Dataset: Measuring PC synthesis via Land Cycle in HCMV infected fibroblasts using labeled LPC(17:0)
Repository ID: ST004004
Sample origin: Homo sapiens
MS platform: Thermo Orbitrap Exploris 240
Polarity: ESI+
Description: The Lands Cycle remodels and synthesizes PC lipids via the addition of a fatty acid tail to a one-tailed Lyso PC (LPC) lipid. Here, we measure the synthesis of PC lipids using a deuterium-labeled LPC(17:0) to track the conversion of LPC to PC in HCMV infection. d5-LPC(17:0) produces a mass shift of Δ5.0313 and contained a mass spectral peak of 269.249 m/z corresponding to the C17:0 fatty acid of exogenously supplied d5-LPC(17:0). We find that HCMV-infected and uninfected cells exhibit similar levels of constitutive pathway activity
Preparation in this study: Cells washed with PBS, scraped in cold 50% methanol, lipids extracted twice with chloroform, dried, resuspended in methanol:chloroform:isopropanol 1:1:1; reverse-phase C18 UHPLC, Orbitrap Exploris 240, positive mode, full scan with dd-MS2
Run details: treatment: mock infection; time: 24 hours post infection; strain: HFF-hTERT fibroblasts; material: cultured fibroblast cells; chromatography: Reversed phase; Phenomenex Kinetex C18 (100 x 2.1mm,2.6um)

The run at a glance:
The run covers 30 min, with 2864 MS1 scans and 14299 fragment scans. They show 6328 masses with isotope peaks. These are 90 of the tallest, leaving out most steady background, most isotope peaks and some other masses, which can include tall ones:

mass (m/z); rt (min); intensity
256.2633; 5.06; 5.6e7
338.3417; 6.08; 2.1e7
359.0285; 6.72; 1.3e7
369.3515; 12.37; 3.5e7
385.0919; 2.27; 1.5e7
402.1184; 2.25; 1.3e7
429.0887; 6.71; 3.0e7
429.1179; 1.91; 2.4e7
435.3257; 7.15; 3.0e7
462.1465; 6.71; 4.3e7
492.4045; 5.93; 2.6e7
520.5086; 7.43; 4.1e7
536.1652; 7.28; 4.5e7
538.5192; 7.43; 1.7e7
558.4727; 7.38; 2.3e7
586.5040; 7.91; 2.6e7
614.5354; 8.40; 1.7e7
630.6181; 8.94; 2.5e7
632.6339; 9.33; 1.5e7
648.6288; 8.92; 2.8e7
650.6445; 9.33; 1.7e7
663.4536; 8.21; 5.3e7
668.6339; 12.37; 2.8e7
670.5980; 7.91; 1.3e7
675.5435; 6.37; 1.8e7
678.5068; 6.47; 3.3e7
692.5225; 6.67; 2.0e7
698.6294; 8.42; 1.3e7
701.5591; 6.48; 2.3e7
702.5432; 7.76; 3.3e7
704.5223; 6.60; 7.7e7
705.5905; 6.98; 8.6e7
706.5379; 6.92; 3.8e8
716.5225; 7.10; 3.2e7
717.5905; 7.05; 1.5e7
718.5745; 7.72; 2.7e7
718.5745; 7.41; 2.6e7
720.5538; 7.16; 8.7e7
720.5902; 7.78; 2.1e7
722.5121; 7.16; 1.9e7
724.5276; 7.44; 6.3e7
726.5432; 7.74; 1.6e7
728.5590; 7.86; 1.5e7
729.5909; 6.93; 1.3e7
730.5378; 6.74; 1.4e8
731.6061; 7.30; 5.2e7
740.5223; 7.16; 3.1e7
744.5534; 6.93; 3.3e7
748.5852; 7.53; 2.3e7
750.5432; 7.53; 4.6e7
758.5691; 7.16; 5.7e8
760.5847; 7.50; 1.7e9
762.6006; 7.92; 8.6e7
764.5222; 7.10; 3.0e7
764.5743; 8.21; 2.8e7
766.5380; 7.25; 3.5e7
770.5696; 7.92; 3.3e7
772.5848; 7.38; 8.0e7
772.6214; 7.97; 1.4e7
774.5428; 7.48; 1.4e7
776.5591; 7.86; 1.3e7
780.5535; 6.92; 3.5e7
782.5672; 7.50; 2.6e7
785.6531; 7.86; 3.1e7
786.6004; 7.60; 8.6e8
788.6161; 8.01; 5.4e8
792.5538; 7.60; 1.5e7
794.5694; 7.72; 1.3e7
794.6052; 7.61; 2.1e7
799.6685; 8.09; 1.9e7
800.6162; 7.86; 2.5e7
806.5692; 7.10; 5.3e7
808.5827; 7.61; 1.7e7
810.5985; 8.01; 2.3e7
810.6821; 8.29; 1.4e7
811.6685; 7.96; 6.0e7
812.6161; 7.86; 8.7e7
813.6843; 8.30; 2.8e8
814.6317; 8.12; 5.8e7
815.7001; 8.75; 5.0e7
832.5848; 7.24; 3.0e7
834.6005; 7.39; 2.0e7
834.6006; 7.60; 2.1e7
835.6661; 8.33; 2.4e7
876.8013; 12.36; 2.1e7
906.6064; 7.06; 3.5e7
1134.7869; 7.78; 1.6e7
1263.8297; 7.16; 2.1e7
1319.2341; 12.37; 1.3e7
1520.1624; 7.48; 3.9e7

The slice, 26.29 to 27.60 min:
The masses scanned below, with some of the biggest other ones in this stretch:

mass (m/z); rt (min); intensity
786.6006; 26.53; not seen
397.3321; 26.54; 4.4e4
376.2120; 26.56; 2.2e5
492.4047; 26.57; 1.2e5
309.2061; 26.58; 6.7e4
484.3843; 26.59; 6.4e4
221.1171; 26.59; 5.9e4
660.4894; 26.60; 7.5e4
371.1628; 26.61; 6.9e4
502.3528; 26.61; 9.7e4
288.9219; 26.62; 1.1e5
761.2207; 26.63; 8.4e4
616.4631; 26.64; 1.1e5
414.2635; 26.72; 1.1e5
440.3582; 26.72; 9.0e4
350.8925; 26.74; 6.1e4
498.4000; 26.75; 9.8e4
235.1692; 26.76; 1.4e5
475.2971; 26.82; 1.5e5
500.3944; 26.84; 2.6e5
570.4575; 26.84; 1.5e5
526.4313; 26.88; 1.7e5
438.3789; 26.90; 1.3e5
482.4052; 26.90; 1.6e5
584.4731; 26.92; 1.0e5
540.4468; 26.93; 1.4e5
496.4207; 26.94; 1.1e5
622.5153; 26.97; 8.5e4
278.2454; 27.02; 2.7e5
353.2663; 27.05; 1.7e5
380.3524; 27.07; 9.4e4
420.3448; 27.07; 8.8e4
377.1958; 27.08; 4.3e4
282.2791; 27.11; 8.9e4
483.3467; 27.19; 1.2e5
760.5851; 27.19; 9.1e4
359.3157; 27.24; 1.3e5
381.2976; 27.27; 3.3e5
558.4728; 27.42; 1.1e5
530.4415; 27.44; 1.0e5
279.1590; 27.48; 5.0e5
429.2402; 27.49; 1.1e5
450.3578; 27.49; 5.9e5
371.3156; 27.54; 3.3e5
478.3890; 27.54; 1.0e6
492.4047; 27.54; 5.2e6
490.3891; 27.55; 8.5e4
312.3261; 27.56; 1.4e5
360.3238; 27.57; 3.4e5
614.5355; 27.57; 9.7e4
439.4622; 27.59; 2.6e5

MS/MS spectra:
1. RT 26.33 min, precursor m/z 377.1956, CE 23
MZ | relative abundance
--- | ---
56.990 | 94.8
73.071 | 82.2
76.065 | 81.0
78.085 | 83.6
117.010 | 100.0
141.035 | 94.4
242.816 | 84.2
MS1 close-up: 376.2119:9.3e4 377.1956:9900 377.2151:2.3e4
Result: Tentative composition C21H29O6+. This ion alone may not settle the call. Some main peaks are unassigned, so the spectrum may be mixed. The spectrum may be mixed.

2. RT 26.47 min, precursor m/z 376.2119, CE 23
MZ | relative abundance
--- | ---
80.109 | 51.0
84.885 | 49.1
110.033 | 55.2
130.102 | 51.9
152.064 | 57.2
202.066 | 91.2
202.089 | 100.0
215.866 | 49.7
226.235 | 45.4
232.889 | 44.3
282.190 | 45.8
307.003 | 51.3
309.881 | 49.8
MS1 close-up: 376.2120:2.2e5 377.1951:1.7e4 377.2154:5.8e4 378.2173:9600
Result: Tentative composition C21H30NO5+. This ion alone may not settle the call. Some main peaks are unassigned, so the spectrum may be mixed.

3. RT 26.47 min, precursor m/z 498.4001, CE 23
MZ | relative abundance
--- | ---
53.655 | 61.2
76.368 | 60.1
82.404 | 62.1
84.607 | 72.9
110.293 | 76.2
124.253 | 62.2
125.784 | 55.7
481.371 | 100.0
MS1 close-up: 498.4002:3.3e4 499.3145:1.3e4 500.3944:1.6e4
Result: Composition C25H56NO8+; not identified further. A better scan would help confirm this. Some main peaks are unassigned, so the spectrum may be mixed.

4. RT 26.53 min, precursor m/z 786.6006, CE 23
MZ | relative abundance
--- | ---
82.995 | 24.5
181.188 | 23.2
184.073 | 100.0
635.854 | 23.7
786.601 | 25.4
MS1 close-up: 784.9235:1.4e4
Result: Composition C44H85NO8P+; not identified further. Confidence 0.91.
Fragment ions:
  m/z 184.073 C5H15NO4P+
  m/z 786.601 C44H85NO8P+ (precursor)

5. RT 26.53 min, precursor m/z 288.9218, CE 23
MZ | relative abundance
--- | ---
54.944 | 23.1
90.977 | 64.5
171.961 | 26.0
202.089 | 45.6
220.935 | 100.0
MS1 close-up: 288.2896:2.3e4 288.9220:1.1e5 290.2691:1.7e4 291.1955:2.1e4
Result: Reads as inorganic or metal-containing ion. Confidence 0.65.

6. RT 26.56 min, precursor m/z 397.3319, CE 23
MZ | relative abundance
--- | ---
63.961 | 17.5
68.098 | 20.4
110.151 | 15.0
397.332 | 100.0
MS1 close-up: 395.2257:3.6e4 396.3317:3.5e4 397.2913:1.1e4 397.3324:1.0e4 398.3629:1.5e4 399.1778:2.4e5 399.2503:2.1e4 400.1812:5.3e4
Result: Composition C24H45O4+; not identified further. May be an in-source fragment. The spectrum may be mixed.

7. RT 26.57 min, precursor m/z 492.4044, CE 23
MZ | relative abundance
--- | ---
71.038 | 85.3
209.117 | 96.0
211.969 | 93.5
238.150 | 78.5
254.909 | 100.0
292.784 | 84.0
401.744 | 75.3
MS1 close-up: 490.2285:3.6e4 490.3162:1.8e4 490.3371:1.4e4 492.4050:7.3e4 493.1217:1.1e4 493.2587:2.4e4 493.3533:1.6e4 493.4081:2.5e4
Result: Tentative composition C30H54NO4+. A better scan would help confirm this. Some main peaks are unassigned, so the spectrum may be mixed.

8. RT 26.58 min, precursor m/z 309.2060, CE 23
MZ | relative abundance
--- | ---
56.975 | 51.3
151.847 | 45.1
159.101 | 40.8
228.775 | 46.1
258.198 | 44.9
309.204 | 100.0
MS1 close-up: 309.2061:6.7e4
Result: Tentative composition C18H29O4+.

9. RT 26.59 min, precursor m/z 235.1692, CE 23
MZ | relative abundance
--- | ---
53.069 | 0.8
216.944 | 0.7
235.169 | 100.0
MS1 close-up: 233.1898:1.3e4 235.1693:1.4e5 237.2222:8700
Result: Tentative composition C15H23O2+. A better scan would help confirm this.

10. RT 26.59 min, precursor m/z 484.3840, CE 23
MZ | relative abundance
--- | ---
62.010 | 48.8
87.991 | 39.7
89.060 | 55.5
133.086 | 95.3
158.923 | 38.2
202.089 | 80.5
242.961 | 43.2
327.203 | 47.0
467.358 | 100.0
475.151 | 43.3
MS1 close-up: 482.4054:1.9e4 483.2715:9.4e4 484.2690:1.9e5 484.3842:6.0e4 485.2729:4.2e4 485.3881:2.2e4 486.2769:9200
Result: Tentative composition C24H54NO8+. The spectrum may be mixed.

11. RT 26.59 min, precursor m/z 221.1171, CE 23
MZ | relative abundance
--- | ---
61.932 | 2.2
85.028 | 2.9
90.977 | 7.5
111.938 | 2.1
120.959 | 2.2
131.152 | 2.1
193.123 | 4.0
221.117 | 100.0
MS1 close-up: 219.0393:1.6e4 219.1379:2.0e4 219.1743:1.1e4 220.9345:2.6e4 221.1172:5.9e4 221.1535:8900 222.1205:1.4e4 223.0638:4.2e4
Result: Composition C13H17O3+; not identified further. A better scan would help confirm this.

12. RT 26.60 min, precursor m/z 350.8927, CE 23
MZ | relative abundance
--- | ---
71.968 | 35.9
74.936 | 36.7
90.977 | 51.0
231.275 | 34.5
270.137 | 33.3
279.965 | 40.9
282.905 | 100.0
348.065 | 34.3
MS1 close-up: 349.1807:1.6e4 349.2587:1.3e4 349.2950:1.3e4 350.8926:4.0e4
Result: Reads as inorganic or metal-containing ion. Confidence 0.65.

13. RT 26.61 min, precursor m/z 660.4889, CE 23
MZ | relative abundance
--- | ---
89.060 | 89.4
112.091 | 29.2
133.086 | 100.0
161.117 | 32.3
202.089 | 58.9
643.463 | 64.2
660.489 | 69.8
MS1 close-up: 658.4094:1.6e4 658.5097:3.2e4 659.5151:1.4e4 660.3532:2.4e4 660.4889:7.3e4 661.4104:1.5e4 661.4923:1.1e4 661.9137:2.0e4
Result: Tentative composition C32H70NO12+. Confidence 0.57.
Possible structures for C32H66O12 [M+NH4]+ (probability):
  CCCCCCCCCCOCCOCCOCCOCCOCCOCCOCCOCCOCCOCCOCCO: 11%
  not listed: 89%
Fragment ions:
  m/z 89.060 C4H9O2+
  m/z 133.086 C6H13O3+
  m/z 161.117 C8H17O3+
  m/z 643.463 C32H67O12+
  m/z 660.489 C32H70NO12+ (precursor)

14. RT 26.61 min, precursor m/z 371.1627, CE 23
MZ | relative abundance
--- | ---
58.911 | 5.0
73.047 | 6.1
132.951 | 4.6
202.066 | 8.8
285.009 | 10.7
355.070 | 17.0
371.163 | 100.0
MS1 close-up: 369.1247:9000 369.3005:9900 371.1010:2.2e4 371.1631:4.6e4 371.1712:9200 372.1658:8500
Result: Reads as siloxane background ion. A better scan would help confirm this. Confidence 0.93.

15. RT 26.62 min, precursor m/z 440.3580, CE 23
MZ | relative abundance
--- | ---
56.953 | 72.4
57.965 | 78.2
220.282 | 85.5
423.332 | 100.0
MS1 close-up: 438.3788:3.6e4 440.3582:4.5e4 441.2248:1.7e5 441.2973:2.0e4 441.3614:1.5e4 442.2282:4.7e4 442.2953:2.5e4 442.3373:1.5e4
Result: Tentative composition C22H50NO7+. A better scan would help confirm this.

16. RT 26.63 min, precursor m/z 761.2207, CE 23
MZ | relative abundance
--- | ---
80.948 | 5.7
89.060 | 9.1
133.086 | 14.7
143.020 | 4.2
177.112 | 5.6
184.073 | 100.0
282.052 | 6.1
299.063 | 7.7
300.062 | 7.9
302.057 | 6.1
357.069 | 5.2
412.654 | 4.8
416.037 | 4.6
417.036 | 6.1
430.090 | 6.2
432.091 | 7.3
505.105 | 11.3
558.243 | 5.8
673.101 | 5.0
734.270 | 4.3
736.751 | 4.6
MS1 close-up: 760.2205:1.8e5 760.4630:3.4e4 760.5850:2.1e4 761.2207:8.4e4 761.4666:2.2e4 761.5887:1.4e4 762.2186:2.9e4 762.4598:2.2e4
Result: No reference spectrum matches. Formula: undetermined.

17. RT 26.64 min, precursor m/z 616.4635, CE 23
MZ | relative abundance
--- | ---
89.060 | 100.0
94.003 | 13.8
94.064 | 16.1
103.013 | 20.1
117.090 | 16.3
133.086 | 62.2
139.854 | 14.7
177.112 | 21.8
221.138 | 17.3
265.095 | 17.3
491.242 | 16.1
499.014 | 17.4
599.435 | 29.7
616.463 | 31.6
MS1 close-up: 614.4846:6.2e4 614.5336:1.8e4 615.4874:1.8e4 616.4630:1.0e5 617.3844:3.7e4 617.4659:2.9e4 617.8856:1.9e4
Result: [M+NH4]+ of C30H62O11; a weak lead is CCCCCCCCCCOCCOCCOCCOCCOCCOCCOCCOCCOCCOCCO or something close to it. Confidence 0.51.
Possible structures for C30H62O11 [M+NH4]+ (probability):
  CCCCCCCCCCOCCOCCOCCOCCOCCOCCOCCOCCOCCOCCO: 26%
  CCCCCCCCCCC(O)COCCOCCOCCOCCOCCOCCOCCOCCOCCO: 5%
  not listed: 69%
Fragment ions:
  m/z 89.060 C4H9O2+
  m/z 117.090 C6H13O2+
  m/z 133.086 C6H13O3+
  m/z 177.112 C8H17O4+
  m/z 221.138 C10H21O5+
  m/z 599.435 C30H63O11+
  m/z 616.463 C30H66NO11+ (precursor)

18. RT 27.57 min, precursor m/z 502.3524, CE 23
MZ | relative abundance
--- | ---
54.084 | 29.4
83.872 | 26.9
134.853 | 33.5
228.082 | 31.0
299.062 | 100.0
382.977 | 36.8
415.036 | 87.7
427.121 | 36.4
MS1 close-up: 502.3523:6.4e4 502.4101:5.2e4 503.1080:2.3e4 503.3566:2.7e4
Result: Reads as siloxane background ion. A better scan would help confirm this. Confidence 0.93.

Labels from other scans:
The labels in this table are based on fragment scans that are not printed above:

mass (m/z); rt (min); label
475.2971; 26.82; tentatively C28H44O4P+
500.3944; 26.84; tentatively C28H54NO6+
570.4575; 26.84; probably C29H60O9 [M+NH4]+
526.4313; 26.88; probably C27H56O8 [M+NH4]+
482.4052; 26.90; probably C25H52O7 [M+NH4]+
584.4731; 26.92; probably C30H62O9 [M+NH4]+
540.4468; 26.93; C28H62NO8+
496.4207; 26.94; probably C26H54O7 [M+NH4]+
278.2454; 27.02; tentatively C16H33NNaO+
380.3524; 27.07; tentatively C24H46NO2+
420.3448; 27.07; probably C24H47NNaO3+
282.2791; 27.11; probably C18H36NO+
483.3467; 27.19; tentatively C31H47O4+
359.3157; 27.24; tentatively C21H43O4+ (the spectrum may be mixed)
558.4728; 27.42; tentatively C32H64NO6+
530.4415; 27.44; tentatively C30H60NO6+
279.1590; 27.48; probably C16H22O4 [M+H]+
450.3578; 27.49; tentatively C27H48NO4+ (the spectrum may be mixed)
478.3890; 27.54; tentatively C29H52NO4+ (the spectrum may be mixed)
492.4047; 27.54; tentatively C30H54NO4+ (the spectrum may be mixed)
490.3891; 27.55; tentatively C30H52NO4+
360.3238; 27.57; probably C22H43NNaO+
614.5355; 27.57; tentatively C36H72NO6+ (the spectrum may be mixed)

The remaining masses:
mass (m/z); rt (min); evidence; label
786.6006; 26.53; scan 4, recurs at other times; C44H85NO8P+ (not in the survey scan, so doubtful) (perhaps background, or a peak's tail)
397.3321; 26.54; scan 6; probably C24H45O4+ (the spectrum may be mixed)
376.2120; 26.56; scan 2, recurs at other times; tentatively C21H30NO5+ (the spectrum may be mixed) (perhaps background, or a peak's tail)
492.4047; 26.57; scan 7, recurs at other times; tentatively C30H54NO4+ (the spectrum may be mixed) (perhaps background, or a peak's tail)
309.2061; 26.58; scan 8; tentatively C18H29O4+
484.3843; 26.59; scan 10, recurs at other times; tentatively C24H54NO8+ (the spectrum may be mixed) (perhaps background, or a peak's tail)
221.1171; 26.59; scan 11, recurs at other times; probably C13H17O3+ (perhaps background, or a peak's tail)
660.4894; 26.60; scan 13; tentatively C32H70NO12+
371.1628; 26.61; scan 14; probably a siloxane background ion
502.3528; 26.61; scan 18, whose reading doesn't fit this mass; unassigned
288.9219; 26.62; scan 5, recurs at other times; probably an inorganic or metal-containing ion (perhaps background, or a peak's tail)
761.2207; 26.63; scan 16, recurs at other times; unassigned (perhaps background, or a peak's tail)
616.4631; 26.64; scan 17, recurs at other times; tentatively CCCCCCCCCCOCCOCCOCCOCCOCCOCCOCCOCCOCCOCCO or an isomer, C30H62O11 [M+NH4]+, usually a lab contaminant (perhaps background, or a peak's tail)
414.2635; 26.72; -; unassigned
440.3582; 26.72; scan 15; tentatively C22H50NO7+
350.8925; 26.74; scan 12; probably an inorganic or metal-containing ion
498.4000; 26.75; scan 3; probably C25H56NO8+ (the spectrum may be mixed)
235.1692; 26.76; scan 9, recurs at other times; tentatively C15H23O2+ (perhaps background, or a peak's tail)
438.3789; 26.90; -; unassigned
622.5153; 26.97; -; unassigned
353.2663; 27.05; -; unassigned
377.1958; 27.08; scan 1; tentatively C21H29O6+ (the spectrum may be mixed)
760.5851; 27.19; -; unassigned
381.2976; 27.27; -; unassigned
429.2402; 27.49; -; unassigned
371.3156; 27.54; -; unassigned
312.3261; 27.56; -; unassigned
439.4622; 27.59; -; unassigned